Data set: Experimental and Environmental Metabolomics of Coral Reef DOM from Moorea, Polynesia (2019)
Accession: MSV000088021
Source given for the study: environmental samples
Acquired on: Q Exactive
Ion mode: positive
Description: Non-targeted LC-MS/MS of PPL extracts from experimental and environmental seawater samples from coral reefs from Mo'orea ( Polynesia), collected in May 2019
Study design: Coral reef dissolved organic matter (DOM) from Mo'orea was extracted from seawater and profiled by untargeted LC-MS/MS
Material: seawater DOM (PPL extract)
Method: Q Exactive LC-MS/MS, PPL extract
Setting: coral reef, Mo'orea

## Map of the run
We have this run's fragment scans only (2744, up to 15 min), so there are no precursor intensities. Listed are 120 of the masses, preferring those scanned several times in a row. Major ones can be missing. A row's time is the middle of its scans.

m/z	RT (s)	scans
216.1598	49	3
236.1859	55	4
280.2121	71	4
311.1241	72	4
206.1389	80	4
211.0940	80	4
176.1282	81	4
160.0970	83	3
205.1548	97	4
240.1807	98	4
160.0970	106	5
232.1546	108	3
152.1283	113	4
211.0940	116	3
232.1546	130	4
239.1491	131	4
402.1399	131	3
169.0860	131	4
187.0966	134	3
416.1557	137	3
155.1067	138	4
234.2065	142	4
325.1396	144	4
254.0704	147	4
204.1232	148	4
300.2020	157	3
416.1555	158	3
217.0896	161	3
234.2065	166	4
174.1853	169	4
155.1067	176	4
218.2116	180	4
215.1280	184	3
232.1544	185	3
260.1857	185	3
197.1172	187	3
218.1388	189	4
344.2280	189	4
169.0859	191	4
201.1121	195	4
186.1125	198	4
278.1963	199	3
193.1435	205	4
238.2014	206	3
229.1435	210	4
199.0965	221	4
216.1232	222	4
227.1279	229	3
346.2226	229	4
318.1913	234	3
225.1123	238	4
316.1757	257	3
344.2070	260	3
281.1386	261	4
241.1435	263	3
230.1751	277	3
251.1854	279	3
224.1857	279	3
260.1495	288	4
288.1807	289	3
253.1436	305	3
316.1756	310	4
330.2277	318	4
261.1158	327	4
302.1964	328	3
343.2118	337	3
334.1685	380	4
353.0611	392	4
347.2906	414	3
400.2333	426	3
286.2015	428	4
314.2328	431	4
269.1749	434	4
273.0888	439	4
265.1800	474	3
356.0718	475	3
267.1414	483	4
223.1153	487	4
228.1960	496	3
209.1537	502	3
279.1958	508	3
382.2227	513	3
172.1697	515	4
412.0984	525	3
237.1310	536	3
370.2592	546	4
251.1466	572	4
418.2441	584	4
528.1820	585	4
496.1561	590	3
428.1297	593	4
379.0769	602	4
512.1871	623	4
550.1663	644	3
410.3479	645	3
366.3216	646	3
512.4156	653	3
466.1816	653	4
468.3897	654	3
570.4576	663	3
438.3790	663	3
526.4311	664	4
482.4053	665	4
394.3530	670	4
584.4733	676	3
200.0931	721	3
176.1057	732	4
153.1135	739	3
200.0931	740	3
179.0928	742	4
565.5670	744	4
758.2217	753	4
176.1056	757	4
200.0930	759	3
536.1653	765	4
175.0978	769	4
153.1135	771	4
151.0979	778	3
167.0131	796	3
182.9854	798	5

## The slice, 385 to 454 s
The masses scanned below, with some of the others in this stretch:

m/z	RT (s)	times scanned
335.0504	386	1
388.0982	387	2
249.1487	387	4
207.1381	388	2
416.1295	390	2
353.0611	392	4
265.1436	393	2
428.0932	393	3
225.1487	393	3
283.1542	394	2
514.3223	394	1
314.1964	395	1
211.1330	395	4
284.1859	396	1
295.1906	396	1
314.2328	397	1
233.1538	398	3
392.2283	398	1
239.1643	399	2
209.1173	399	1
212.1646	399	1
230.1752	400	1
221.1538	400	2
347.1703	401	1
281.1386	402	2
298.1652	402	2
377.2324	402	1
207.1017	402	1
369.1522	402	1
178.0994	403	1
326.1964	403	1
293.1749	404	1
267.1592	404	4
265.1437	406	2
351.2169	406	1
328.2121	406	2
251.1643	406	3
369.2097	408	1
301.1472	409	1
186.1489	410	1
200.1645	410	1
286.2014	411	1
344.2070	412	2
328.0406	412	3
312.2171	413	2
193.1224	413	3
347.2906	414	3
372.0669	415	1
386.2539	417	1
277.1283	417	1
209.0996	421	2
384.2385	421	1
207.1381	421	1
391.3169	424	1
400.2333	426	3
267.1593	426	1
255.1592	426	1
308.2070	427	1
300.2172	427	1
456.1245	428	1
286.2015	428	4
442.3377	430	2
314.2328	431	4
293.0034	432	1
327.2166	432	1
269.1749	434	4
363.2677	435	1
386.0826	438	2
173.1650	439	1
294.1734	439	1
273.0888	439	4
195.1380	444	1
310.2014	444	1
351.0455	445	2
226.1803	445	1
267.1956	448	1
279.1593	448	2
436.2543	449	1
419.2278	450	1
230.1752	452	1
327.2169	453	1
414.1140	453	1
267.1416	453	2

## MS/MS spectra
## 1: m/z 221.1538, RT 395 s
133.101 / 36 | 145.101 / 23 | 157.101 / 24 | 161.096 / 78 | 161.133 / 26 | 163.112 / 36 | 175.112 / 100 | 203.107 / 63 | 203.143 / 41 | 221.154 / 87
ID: Ion formula C14H21O2+; adduct and structure open. (p = 1.00).
Fragment ions:
- 145.101 C11H13+ (C3H8O2 lost)
- 157.101 C12H13+
- 161.096 C11H13O+ (C3H8O lost)
- 161.133 C12H17+ (C2H4O2 lost)
- 163.112 C11H15O+ (C3H6O lost)
- 175.112 C12H15O+ (C2H6O lost)
- 203.143 C14H19O+ (H2O lost)
- 221.154 C14H21O2+ (precursor)

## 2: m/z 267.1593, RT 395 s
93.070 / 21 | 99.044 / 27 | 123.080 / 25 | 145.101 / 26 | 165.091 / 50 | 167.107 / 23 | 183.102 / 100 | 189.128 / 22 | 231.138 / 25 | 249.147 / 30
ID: Ion formula C15H23O4+; adduct and structure open. (p = 1.00).
Fragment ions:
- 93.070 C7H9+ (C8H14O4 lost)
- 99.044 C5H7O2+ (C10H16O2 lost)
- 145.101 C11H13+ (C4H10O4 lost)
- 165.091 C10H13O2+ (C5H10O2 lost)
- 167.107 C10H15O2+ (C5H8O2 lost)
- 183.102 C10H15O3+ (C5H8O lost)
- 189.128 C13H17O+ (C2H6O3 lost)
- 231.138 C15H19O2+ (2 H2O lost)

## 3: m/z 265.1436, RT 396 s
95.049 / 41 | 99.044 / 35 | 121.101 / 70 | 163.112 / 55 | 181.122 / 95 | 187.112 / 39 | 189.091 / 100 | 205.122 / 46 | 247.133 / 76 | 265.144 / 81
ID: Ion formula C15H21O4+; adduct and structure open. (p = 1.00).
Fragment ions:
- 95.049 C6H7O+ (C9H14O3 lost)
- 99.044 C5H7O2+ (C10H14O2 lost)
- 163.112 C11H15O+ (C4H6O3 lost)
- 181.122 C11H17O2+ (C4H4O2 lost)
- 187.112 C13H15O+ (C2H6O3 lost)
- 189.091 C12H13O2+ (C3H8O2 lost)
- 205.122 C13H17O2+ (C2H4O2 lost)
- 247.133 C15H19O3+ (H2O lost)
- 265.144 C15H21O4+ (precursor)

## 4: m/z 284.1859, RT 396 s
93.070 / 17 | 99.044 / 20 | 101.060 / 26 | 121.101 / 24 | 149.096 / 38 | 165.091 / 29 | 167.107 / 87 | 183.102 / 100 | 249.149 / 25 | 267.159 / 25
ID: Ion formula C15H26NO4+; adduct and structure open. (p = 1.00).
Fragment ions:
- 93.070 C7H9+ (C8H17NO4 lost)
- 99.044 C5H7O2+ (C10H19NO2 lost)
- 101.060 C5H9O2+ (C10H17NO2 lost)
- 165.091 C10H13O2+ (C5H13NO2 lost)
- 167.107 C10H15O2+ (C5H11NO2 lost)
- 183.102 C10H15O3+ (C5H11NO lost)
- 249.149 C15H21O3+ (H2O + NH3 lost)
- 267.159 C15H23O4+ (NH3 lost)

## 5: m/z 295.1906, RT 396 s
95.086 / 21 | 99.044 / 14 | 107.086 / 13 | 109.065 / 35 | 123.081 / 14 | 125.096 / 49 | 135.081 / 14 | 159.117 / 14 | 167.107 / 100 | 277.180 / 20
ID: Ion C17H27O4+, likely [M+H]+ of C17H26O4; structure open. (p = 0.85).
Fragment ions:
- 95.086 C7H11+
- 99.044 C5H7O2+ (C12H20O2 lost)
- 107.086 C8H11+ (C9H16O4 lost)
- 109.065 C7H9O+ (C10H18O3 lost)
- 125.096 C8H13O+ (C9H14O3 lost)
- 159.117 C12H15+ (C5H12O4 lost)
- 167.107 C10H15O2+ (C7H12O2 lost)
- 277.180 C17H25O3+ (H2O lost)

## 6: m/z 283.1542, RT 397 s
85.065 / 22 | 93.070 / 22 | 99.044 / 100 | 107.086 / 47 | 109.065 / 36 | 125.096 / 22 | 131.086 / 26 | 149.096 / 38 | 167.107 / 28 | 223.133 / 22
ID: Ion C15H23O5+, likely [M+H]+ of C15H22O5; structure open. (p = 0.80).
Chance of each structure for C15H22O5 [M+H]+:
- 0.12 artemisinin, CC1CCC2C(C)C(=O)OC3OC4(C)CCC1C32OO4
- 0.04 CC1CCC2C(C)C(=O)OC23C2OOC(C)(CCC13)O2
- 0.04 C=CC1OC2(C)CCC3OC(C)OCC3OC2CC1=O
- 0.04 CC1CCC2CC(=O)OC3(C)OC4(C)CCC1C23OO4
- 0.03 CC1COC2OC3(C)CCC4C(C)C(=O)CC1C24OO3
- 0.73 not listed
Fragment ions:
- 85.065 C5H9O+ (C10H14O4 lost)
- 93.070 C7H9+ (C8H14O5 lost)
- 99.044 C5H7O2+ (C10H16O3 lost)
- 107.086 C8H11+ (C7H12O5 lost)
- 109.065 C7H9O+ (C8H14O4 lost)
- 125.096 C8H13O+ (C7H10O4 lost)
- 131.086 C10H11+ (C5H12O5 lost)
- 167.107 C10H15O2+ (C5H8O3 lost)
- 223.133 C13H19O3+ (C2H4O2 lost)

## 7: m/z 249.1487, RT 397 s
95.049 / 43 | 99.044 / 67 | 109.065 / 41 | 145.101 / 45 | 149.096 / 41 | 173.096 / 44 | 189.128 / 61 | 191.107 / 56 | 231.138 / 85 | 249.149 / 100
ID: Ion formula C15H21O3+; adduct and structure open. (p = 1.00).
Fragment ions:
- 95.049 C6H7O+ (C9H14O2 lost)
- 99.044 C5H7O2+ (C10H14O lost)
- 109.065 C7H9O+ (C8H12O2 lost)
- 145.101 C11H13+ (C4H8O3 lost)
- 173.096 C12H13O+ (C3H8O2 lost)
- 189.128 C13H17O+ (C2H4O2 lost)
- 191.107 C12H15O2+ (C3H6O lost)
- 231.138 C15H19O2+ (H2O lost)
- 249.149 C15H21O3+ (precursor)

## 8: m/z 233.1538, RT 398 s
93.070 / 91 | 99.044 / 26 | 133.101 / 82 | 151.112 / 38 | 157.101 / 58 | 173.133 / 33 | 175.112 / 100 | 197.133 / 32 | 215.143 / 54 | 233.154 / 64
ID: Ion formula C15H21O2+; adduct and structure open. (p = 1.00).
Fragment ions:
- 93.070 C7H9+ (C8H12O2 lost)
- 99.044 C5H7O2+ (C10H14 lost)
- 151.112 C10H15O+ (C5H6O lost)
- 157.101 C12H13+ (C3H8O2 lost)
- 173.133 C13H17+ (C2H4O2 lost)
- 175.112 C12H15O+ (C3H6O lost)
- 197.133 C15H17+ (2 H2O lost)
- 215.143 C15H19O+ (H2O lost)
- 233.154 C15H21O2+ (precursor)

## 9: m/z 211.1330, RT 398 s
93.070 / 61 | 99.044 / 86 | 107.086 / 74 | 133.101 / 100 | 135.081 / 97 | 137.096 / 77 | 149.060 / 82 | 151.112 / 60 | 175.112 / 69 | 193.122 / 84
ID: Ion C12H19O3+, likely [M+H]+ of C12H18O3; structure open. (p = 0.79).
Fragment ions:
- 93.070 C7H9+ (C5H10O3 lost)
- 99.044 C5H7O2+ (C7H12O lost)
- 107.086 C8H11+ (C4H8O3 lost)
- 137.096 C9H13O+ (C3H6O2 lost)
- 149.060 C9H9O2+
- 151.112 C10H15O+ (C2H4O2 lost)
- 175.112 C12H15O+ (2 H2O lost)
- 193.122 C12H17O2+ (H2O lost)

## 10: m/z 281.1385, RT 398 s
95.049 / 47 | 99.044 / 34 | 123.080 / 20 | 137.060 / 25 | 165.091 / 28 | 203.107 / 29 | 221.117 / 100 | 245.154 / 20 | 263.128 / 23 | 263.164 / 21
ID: Ion formula C15H21O5+; adduct and structure open. (p = 1.00).
Fragment ions:
- 95.049 C6H7O+ (C9H14O4 lost)
- 99.044 C5H7O2+ (C10H14O3 lost)
- 137.060 C8H9O2+ (C7H12O3 lost)
- 165.091 C10H13O2+ (C5H8O3 lost)
- 203.107 C13H15O2+ (C2H6O3 lost)
- 221.117 C13H17O3+ (C2H4O2 lost)
- 263.128 C15H19O4+ (H2O lost)

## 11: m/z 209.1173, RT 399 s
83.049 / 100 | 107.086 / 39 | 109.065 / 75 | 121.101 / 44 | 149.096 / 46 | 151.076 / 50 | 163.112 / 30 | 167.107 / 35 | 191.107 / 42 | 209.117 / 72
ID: Ion formula C12H17O3+; adduct and structure open. (p = 1.00).
Fragment ions:
- 83.049 C5H7O+ (C7H10O2 lost)
- 107.086 C8H11+ (C4H6O3 lost)
- 109.065 C7H9O+ (C5H8O2 lost)
- 151.076 C9H11O2+ (C3H6O lost)
- 163.112 C11H15O+ (CH2O2 lost)
- 167.107 C10H15O2+ (C2H2O lost)
- 191.107 C12H15O2+ (H2O lost)
- 209.117 C12H17O3+ (precursor)

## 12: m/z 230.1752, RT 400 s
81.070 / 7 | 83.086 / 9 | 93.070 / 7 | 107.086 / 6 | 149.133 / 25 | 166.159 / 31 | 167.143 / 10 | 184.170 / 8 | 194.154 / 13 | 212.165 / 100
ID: Ion C12H24NO3+, likely [M+H]+ of C12H23NO3; structure open. (p = 0.98). Class: Fatty Acyls.
Chance of each structure for C12H23NO3 [M+H]+:
- 0.21 12-amino-12-oxododecanoic acid, NC(=O)CCCCCCCCCCC(=O)O (in silico)
- 0.79 not listed
Fragment ions:
- 81.070 C6H9+ (C6H15NO3 lost)
- 83.086 C6H11+ (C6H13NO3 lost)
- 93.070 C7H9+
- 107.086 C8H11+
- 149.133 C11H17+
- 166.159 C11H20N+ (CH2O2 + H2O lost)
- 167.143 C11H19O+ (CH5NO2 lost)
- 184.170 C11H22NO+ (CH2O2 lost)
- 194.154 C12H20NO+ (2 H2O lost)
- 212.165 C12H22NO2+ (H2O lost)

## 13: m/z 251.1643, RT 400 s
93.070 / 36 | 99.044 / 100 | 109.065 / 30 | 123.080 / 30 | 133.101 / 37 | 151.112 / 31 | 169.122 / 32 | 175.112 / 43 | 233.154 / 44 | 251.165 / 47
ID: Ion formula C15H23O3+; adduct and structure open. (p = 1.00).
Fragment ions:
- 93.070 C7H9+ (C8H14O3 lost)
- 99.044 C5H7O2+ (C10H16O lost)
- 109.065 C7H9O+ (C8H14O2 lost)
- 151.112 C10H15O+ (C5H8O2 lost)
- 169.122 C10H17O2+ (C5H6O lost)
- 175.112 C12H15O+ (C3H8O2 lost)
- 233.154 C15H21O2+ (H2O lost)
- 251.165 C15H23O3+ (precursor)

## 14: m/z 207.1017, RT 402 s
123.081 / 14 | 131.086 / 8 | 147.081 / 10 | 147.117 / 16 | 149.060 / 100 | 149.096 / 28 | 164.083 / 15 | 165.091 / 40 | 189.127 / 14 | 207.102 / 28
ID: Ion formula C12H15O3+; adduct and structure open. (p = 1.00).
Fragment ions:
- 131.086 C10H11+ (C2H4O3 lost)
- 147.081 C10H11O+ (C2H4O2 lost)
- 149.060 C9H9O2+ (C3H6O lost)
- 164.083 C10H12O2+•
- 165.091 C10H13O2+ (C2H2O lost)
- 207.102 C12H15O3+ (precursor)

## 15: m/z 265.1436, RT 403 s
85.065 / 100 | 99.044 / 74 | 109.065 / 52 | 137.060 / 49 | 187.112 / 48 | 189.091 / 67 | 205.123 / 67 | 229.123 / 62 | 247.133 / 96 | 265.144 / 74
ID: Ion formula C15H21O4+; adduct and structure open. (p = 1.00).
Fragment ions:
- 85.065 C5H9O+ (C10H12O3 lost)
- 99.044 C5H7O2+ (C10H14O2 lost)
- 109.065 C7H9O+ (C8H12O3 lost)
- 137.060 C8H9O2+ (C7H12O2 lost)
- 187.112 C13H15O+ (C2H6O3 lost)
- 189.091 C12H13O2+ (C3H8O2 lost)
- 205.123 C13H17O2+ (C2H4O2 lost)
- 229.123 C15H17O2+ (2 H2O lost)
- 247.133 C15H19O3+ (H2O lost)
- 265.144 C15H21O4+ (precursor)

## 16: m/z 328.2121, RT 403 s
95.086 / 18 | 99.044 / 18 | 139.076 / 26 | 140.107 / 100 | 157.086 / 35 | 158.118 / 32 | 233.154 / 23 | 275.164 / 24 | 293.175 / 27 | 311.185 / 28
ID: Ion formula C17H30NO5+; adduct and structure open. (p = 0.93).
Fragment ions:
- 95.086 C7H11+
- 99.044 C5H7O2+
- 139.076 C8H11O2+ (C9H19NO3 lost)
- 140.107 C8H14NO+ (C9H16O4 lost)
- 157.086 C8H13O3+ (C9H17NO2 lost)
- 158.118 C8H16NO2+ (C9H14O3 lost)
- 233.154 C15H21O2+
- 275.164 C17H23O3+ (2 H2O + NH3 lost)
- 293.175 C17H25O4+ (H2O + NH3 lost)
- 311.185 C17H27O5+ (NH3 lost)

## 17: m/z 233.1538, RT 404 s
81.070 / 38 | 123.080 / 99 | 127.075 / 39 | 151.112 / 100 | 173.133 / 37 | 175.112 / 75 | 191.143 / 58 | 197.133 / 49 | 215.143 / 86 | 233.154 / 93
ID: Ion formula C15H21O2+; adduct and structure open. (p = 1.00).
Fragment ions:
- 81.070 C6H9+ (C9H12O2 lost)
- 127.075 C7H11O2+ (C8H10 lost)
- 151.112 C10H15O+ (C5H6O lost)
- 173.133 C13H17+ (C2H4O2 lost)
- 175.112 C12H15O+ (C3H6O lost)
- 191.143 C13H19O+ (C2H2O lost)
- 197.133 C15H17+ (2 H2O lost)
- 215.143 C15H19O+ (H2O lost)
- 233.154 C15H21O2+ (precursor)

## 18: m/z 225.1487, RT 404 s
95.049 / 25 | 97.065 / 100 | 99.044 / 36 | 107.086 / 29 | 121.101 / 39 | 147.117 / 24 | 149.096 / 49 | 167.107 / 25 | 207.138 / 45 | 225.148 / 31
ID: Ion C13H21O3+, likely [M+H]+ of C13H20O3; structure open. (p = 0.87).
Fragment ions:
- 95.049 C6H7O+ (C7H14O2 lost)
- 97.065 C6H9O+ (C7H12O2 lost)
- 99.044 C5H7O2+ (C8H14O lost)
- 107.086 C8H11+ (C5H10O3 lost)
- 147.117 C11H15+ (C2H6O3 lost)
- 167.107 C10H15O2+ (C3H6O lost)
- 207.138 C13H19O2+ (H2O lost)
- 225.148 C13H21O3+ (precursor)

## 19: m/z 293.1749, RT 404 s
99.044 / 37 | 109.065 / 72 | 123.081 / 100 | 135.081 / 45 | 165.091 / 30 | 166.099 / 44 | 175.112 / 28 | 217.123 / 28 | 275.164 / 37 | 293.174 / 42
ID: Ion formula C17H25O4+; adduct and structure open. (p = 1.00).
Fragment ions:
- 99.044 C5H7O2+ (C12H18O2 lost)
- 109.065 C7H9O+ (C10H16O3 lost)
- 165.091 C10H13O2+ (C7H12O2 lost)
- 166.099 C10H14O2+•
- 175.112 C12H15O+ (C5H10O3 lost)
- 217.123 C14H17O2+ (C3H8O2 lost)
- 275.164 C17H23O3+ (H2O lost)
- 293.174 C17H25O4+ (precursor)

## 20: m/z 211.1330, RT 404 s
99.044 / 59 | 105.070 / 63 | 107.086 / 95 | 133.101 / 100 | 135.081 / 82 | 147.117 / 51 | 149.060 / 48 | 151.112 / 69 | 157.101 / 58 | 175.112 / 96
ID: Ion formula C12H19O3+; adduct and structure open. (p = 1.00).
Fragment ions:
- 99.044 C5H7O2+ (C7H12O lost)
- 105.070 C8H9+ (C4H10O3 lost)
- 107.086 C8H11+ (C4H8O3 lost)
- 147.117 C11H15+ (CH2O2 + H2O lost)
- 149.060 C9H9O2+
- 151.112 C10H15O+ (C2H4O2 lost)
- 157.101 C12H13+ (3 H2O lost)
- 175.112 C12H15O+ (2 H2O lost)

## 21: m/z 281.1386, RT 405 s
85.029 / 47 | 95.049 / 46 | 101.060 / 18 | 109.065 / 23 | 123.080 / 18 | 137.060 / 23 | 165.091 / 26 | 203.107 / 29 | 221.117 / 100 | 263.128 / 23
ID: Ion formula C15H21O5+; adduct and structure open. (p = 1.00).
Fragment ions:
- 85.029 C4H5O2+ (C11H16O3 lost)
- 95.049 C6H7O+ (C9H14O4 lost)
- 101.060 C5H9O2+ (C10H12O3 lost)
- 109.065 C7H9O+ (C8H12O4 lost)
- 137.060 C8H9O2+ (C7H12O3 lost)
- 165.091 C10H13O2+ (C5H8O3 lost)
- 203.107 C13H15O2+ (C2H6O3 lost)
- 221.117 C13H17O3+ (C2H4O2 lost)
- 263.128 C15H19O4+ (H2O lost)

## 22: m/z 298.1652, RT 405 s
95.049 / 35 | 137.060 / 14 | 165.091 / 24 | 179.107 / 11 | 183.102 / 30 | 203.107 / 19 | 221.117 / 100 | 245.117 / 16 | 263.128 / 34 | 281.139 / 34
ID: Ion C15H24NO5+, likely [M+NH4]+ of C15H20O5; structure open. (p = 0.99).
Fragment ions:
- 95.049 C6H7O+
- 137.060 C8H9O2+ (C7H15NO3 lost)
- 165.091 C10H13O2+ (C5H11NO3 lost)
- 179.107 C11H15O2+ (C4H9NO3 lost)
- 183.102 C10H15O3+ (C5H9NO2 lost)
- 203.107 C13H15O2+
- 221.117 C13H17O3+ (C2H7NO2 lost)
- 245.117 C15H17O3+ (2 H2O + NH3 lost)
- 263.128 C15H19O4+ (H2O + NH3 lost)
- 281.139 C15H21O5+ (NH3 lost)

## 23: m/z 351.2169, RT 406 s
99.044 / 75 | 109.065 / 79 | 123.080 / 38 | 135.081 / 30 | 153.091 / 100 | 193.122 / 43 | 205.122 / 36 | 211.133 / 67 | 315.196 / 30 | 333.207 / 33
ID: Ion formula C20H31O5+; adduct and structure open. (p = 1.00).
Fragment ions:
- 99.044 C5H7O2+
- 109.065 C7H9O+
- 153.091 C9H13O2+ (C11H18O3 lost)
- 193.122 C12H17O2+ (C8H14O3 lost)
- 205.122 C13H17O2+ (C7H14O3 lost)
- 211.133 C12H19O3+ (C8H12O2 lost)
- 315.196 C20H27O3+ (2 H2O lost)
- 333.207 C20H29O4+ (H2O lost)

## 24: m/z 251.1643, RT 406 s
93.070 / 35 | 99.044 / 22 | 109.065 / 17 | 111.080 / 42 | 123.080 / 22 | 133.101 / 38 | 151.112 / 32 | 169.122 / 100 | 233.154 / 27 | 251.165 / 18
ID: Ion formula C15H23O3+; adduct and structure open. (p = 1.00).
Fragment ions:
- 93.070 C7H9+ (C8H14O3 lost)
- 99.044 C5H7O2+ (C10H16O lost)
- 109.065 C7H9O+ (C8H14O2 lost)
- 111.080 C7H11O+ (C8H12O2 lost)
- 151.112 C10H15O+ (C5H8O2 lost)
- 169.122 C10H17O2+ (C5H6O lost)
- 233.154 C15H21O2+ (H2O lost)
- 251.165 C15H23O3+ (precursor)

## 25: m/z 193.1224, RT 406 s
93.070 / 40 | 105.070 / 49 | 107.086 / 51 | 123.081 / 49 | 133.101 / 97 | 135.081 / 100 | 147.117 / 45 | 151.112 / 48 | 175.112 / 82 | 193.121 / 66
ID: Ion formula C12H17O2+; adduct and structure open. (p = 1.00).
Fragment ions:
- 93.070 C7H9+ (C5H8O2 lost)
- 105.070 C8H9+ (C4H8O2 lost)
- 107.086 C8H11+ (C4H6O2 lost)
- 147.117 C11H15+ (CH2O2 lost)
- 151.112 C10H15O+ (C2H2O lost)
- 175.112 C12H15O+ (H2O lost)
- 193.121 C12H17O2+ (precursor)

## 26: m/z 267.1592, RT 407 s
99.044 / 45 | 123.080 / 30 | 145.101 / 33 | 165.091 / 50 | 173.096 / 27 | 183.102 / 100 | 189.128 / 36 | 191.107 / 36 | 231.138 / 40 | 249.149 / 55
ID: Ion formula C15H23O4+; adduct and structure open. (p = 1.00).
Fragment ions:
- 99.044 C5H7O2+ (C10H16O2 lost)
- 145.101 C11H13+ (C4H10O4 lost)
- 165.091 C10H13O2+ (C5H10O2 lost)
- 173.096 C12H13O+
- 183.102 C10H15O3+ (C5H8O lost)
- 189.128 C13H17O+ (C2H6O3 lost)
- 191.107 C12H15O2+ (C3H8O2 lost)
- 231.138 C15H19O2+ (2 H2O lost)
- 249.149 C15H21O3+ (H2O lost)

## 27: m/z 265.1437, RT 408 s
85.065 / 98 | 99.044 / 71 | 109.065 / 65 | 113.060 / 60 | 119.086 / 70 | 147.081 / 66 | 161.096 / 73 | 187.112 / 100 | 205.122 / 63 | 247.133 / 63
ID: Ion formula C15H21O4+; adduct and structure open. (p = 1.00).
Fragment ions:
- 85.065 C5H9O+ (C10H12O3 lost)
- 99.044 C5H7O2+ (C10H14O2 lost)
- 109.065 C7H9O+ (C8H12O3 lost)
- 113.060 C6H9O2+ (C9H12O2 lost)
- 119.086 C9H11+ (C6H10O4 lost)
- 147.081 C10H11O+ (C5H10O3 lost)
- 161.096 C11H13O+ (C4H8O3 lost)
- 187.112 C13H15O+ (C2H6O3 lost)
- 205.122 C13H17O2+ (C2H4O2 lost)
- 247.133 C15H19O3+ (H2O lost)

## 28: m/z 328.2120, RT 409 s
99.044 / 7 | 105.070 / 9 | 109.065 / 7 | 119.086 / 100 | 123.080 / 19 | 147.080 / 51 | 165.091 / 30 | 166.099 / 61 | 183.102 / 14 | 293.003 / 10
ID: Ion C17H30NO5+, likely [M+NH4]+ of C17H26O5; structure open. (p = 0.98).
Fragment ions:
- 99.044 C5H7O2+
- 105.070 C8H9+
- 109.065 C7H9O+
- 119.086 C9H11+
- 147.080 C10H11O+
- 165.091 C10H13O2+ (C7H17NO3 lost)
- 166.099 C10H14O2+•
- 183.102 C10H15O3+ (C7H15NO2 lost)

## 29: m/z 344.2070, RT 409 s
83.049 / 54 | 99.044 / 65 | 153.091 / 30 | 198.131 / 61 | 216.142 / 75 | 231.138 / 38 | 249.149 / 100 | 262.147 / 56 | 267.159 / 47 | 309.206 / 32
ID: Ion C17H30NO6+, likely [M+NH4]+ of C17H26O6; structure open. (p = 0.92).
Fragment ions:
- 83.049 C5H7O+
- 99.044 C5H7O2+
- 153.091 C9H13O2+ (C8H17NO4 lost)
- 231.138 C15H19O2+
- 249.149 C15H21O3+
- 267.159 C15H23O4+ (C2H7NO2 lost)

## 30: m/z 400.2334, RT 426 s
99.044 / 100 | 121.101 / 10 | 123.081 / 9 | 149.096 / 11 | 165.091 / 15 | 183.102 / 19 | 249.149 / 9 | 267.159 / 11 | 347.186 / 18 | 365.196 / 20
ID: Ion C20H34NO7+, likely [M+NH4]+ of C20H30O7; structure open. (p = 0.97).
Fragment ions:
- 99.044 C5H7O2+
- 165.091 C10H13O2+
- 183.102 C10H15O3+
- 249.149 C15H21O3+ (C5H13NO4 lost)
- 267.159 C15H23O4+ (C5H11NO3 lost)
- 347.186 C20H27O5+ (2 H2O + NH3 lost)
- 365.196 C20H29O6+ (H2O + NH3 lost)

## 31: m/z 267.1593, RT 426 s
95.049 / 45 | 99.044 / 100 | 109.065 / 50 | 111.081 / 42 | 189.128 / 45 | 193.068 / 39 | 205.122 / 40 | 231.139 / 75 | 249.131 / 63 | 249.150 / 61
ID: Ion formula C15H23O4+; adduct and structure open. (p = 1.00).
Chance of each structure:
- 0.08 Dihydroartemisinin, CC1CCC2C(C)C(O)OC3OC4(C)CCC1C32OO4 as [M+H-H2O]+
- 0.04 CC1=COC2OC3(C)CCC4C(C)CCC1C24OO3 as [M+H]+
- 0.04 CC(O)CC12C=CC3(OO1)C(C)(C)CCC(O)C3(C)O2 as [M+H-H2O]+
- 0.03 CC1CCC2C(C)(O)COC3OC4(C)CCC1C32OO4 as [M+H-H2O]+
- 0.03 CC1CCC2C(C)C(O)OC3OC4(C)OC32C1CC4O as [M+H-H2O]+
- 0.78 not listed
Fragment ions:
- 95.049 C6H7O+ (C9H16O3 lost)
- 99.044 C5H7O2+ (C10H16O2 lost)
- 109.065 C7H9O+ (C8H14O3 lost)
- 111.081 C7H11O+ (C8H12O3 lost)
- 189.128 C13H17O+ (C2H6O3 lost)
- 205.122 C13H17O2+ (C2H6O2 lost)
- 231.139 C15H19O2+ (2 H2O lost)

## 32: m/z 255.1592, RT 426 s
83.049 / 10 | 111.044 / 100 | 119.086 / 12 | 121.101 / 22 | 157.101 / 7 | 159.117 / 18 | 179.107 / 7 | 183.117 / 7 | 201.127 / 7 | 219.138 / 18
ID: Ion C14H23O4+, likely [M+H]+ of C14H22O4; structure open. (p = 0.98).
Fragment ions:
- 83.049 C5H7O+ (C9H16O3 lost)
- 111.044 C6H7O2+ (C8H16O2 lost)
- 119.086 C9H11+ (C5H12O4 lost)
- 157.101 C12H13+
- 159.117 C12H15+
- 179.107 C11H15O2+ (C3H8O2 lost)
- 183.117 C14H15+
- 201.127 C14H17O+ (3 H2O lost)
- 219.138 C14H19O2+ (2 H2O lost)

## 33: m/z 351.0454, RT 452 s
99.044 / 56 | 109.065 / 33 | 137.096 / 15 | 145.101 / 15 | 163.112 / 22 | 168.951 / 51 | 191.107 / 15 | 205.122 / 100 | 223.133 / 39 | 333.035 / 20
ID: Neutral losses: H2O to 333.035. Fragments with one fitting formula: 145.101 C11H13+, 137.096 C9H13O+, 109.065 C7H9O+, 99.044 C5H7O2+. No formula scored well. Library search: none.

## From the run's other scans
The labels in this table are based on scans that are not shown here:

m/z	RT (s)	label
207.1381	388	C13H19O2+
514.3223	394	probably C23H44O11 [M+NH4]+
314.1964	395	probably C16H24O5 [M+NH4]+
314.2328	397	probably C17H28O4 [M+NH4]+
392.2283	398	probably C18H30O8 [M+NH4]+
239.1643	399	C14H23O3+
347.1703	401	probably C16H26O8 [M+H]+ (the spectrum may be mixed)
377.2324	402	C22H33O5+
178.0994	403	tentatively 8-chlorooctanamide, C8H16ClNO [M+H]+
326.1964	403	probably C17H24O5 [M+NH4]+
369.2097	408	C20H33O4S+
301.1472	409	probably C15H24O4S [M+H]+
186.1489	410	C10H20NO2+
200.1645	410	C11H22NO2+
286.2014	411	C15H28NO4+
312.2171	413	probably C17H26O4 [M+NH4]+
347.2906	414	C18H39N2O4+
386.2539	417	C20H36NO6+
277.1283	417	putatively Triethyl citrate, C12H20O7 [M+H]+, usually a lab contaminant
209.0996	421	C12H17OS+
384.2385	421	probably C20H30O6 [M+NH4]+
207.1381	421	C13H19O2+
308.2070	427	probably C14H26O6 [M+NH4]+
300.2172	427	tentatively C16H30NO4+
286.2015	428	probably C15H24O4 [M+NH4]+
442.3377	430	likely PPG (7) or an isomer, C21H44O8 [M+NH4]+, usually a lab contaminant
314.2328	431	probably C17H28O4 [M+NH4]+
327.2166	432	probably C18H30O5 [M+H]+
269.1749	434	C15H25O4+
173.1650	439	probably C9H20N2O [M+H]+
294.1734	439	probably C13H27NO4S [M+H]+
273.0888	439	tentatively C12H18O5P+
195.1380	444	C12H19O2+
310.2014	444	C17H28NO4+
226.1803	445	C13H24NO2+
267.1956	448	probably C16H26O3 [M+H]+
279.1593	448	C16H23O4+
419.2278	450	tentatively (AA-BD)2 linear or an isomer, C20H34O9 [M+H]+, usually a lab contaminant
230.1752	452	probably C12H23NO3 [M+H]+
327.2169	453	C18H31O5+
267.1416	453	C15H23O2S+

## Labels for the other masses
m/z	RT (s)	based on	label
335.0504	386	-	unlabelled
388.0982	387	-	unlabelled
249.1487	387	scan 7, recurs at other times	C15H21O3+ (perhaps background, or a peak's tail)
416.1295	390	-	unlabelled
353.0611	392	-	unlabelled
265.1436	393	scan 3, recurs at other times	C15H21O4+ (perhaps background, or a peak's tail)
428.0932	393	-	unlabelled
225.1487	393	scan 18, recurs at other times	probably C13H20O3 [M+H]+ (perhaps background, or a peak's tail)
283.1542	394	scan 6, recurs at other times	probably C15H22O5 [M+H]+ (perhaps background, or a peak's tail)
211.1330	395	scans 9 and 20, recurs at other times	probably C12H18O3 [M+H]+ (perhaps background, or a peak's tail)
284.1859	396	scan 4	C15H26NO4+
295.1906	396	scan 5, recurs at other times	probably C17H26O4 [M+H]+ (perhaps background, or a peak's tail)
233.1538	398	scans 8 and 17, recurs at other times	C15H21O2+ (perhaps background, or a peak's tail)
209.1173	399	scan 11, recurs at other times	C12H17O3+ (perhaps background, or a peak's tail)
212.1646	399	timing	probably [M+H-H2O]+ of the molecule that gives 230.1752 (C12H23NO3)
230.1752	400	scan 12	probably C12H23NO3 [M+H]+
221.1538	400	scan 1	C14H21O2+
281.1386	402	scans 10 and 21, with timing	probably [M+H]+ of the molecule that gives 298.1652 (C15H20O5)
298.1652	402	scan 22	probably C15H20O5 [M+NH4]+
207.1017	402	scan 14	C12H15O3+
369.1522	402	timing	probably [M+Na]+ of the molecule that gives 347.1703 (C16H26O8)
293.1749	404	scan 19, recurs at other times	C17H25O4+ (perhaps background, or a peak's tail)
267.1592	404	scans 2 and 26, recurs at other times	C15H23O4+ (perhaps background, or a peak's tail)
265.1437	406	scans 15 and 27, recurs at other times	C15H21O4+ (perhaps background, or a peak's tail)
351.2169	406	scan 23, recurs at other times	C20H31O5+ (perhaps background, or a peak's tail)
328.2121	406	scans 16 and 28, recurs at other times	probably C17H26O5 [M+NH4]+ (perhaps background, or a peak's tail)
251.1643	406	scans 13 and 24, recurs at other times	C15H23O3+ (perhaps background, or a peak's tail)
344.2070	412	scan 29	probably C17H26O6 [M+NH4]+
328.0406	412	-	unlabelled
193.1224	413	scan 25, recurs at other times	C12H17O2+ (perhaps background, or a peak's tail)
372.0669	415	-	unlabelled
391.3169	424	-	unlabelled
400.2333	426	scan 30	probably C20H30O7 [M+NH4]+
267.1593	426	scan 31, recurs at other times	C15H23O4+ (perhaps background, or a peak's tail)
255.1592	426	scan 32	probably C14H22O4 [M+H]+
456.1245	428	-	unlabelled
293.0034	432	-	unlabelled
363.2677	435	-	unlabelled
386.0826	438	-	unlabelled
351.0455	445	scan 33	unlabelled
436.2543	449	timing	probably [M+NH4]+ of the molecule that gives 419.2278 (tentatively (AA-BD)2 linear or an isomer), usually a lab contaminant
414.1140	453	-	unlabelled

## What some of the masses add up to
- At 400 s, 2 masses probably come from one molecule, C12H23NO3: 230.1752 [M+H]+ and 212.1646 [M+H-H2O]+.
- At 401 s, 2 masses probably come from one molecule, C16H26O8: 347.1703 [M+H]+ and 369.1522 [M+Na]+.
- At 402 s, 2 masses probably come from one molecule, C15H20O5: 298.1652 [M+NH4]+ and 281.1386 [M+H]+.
- At 450 s, 2 masses probably come from one molecule, tentatively (AA-BD)2 linear or an isomer (C20H34O9), usually a lab contaminant: 419.2278 [M+H]+ and 436.2543 [M+NH4]+.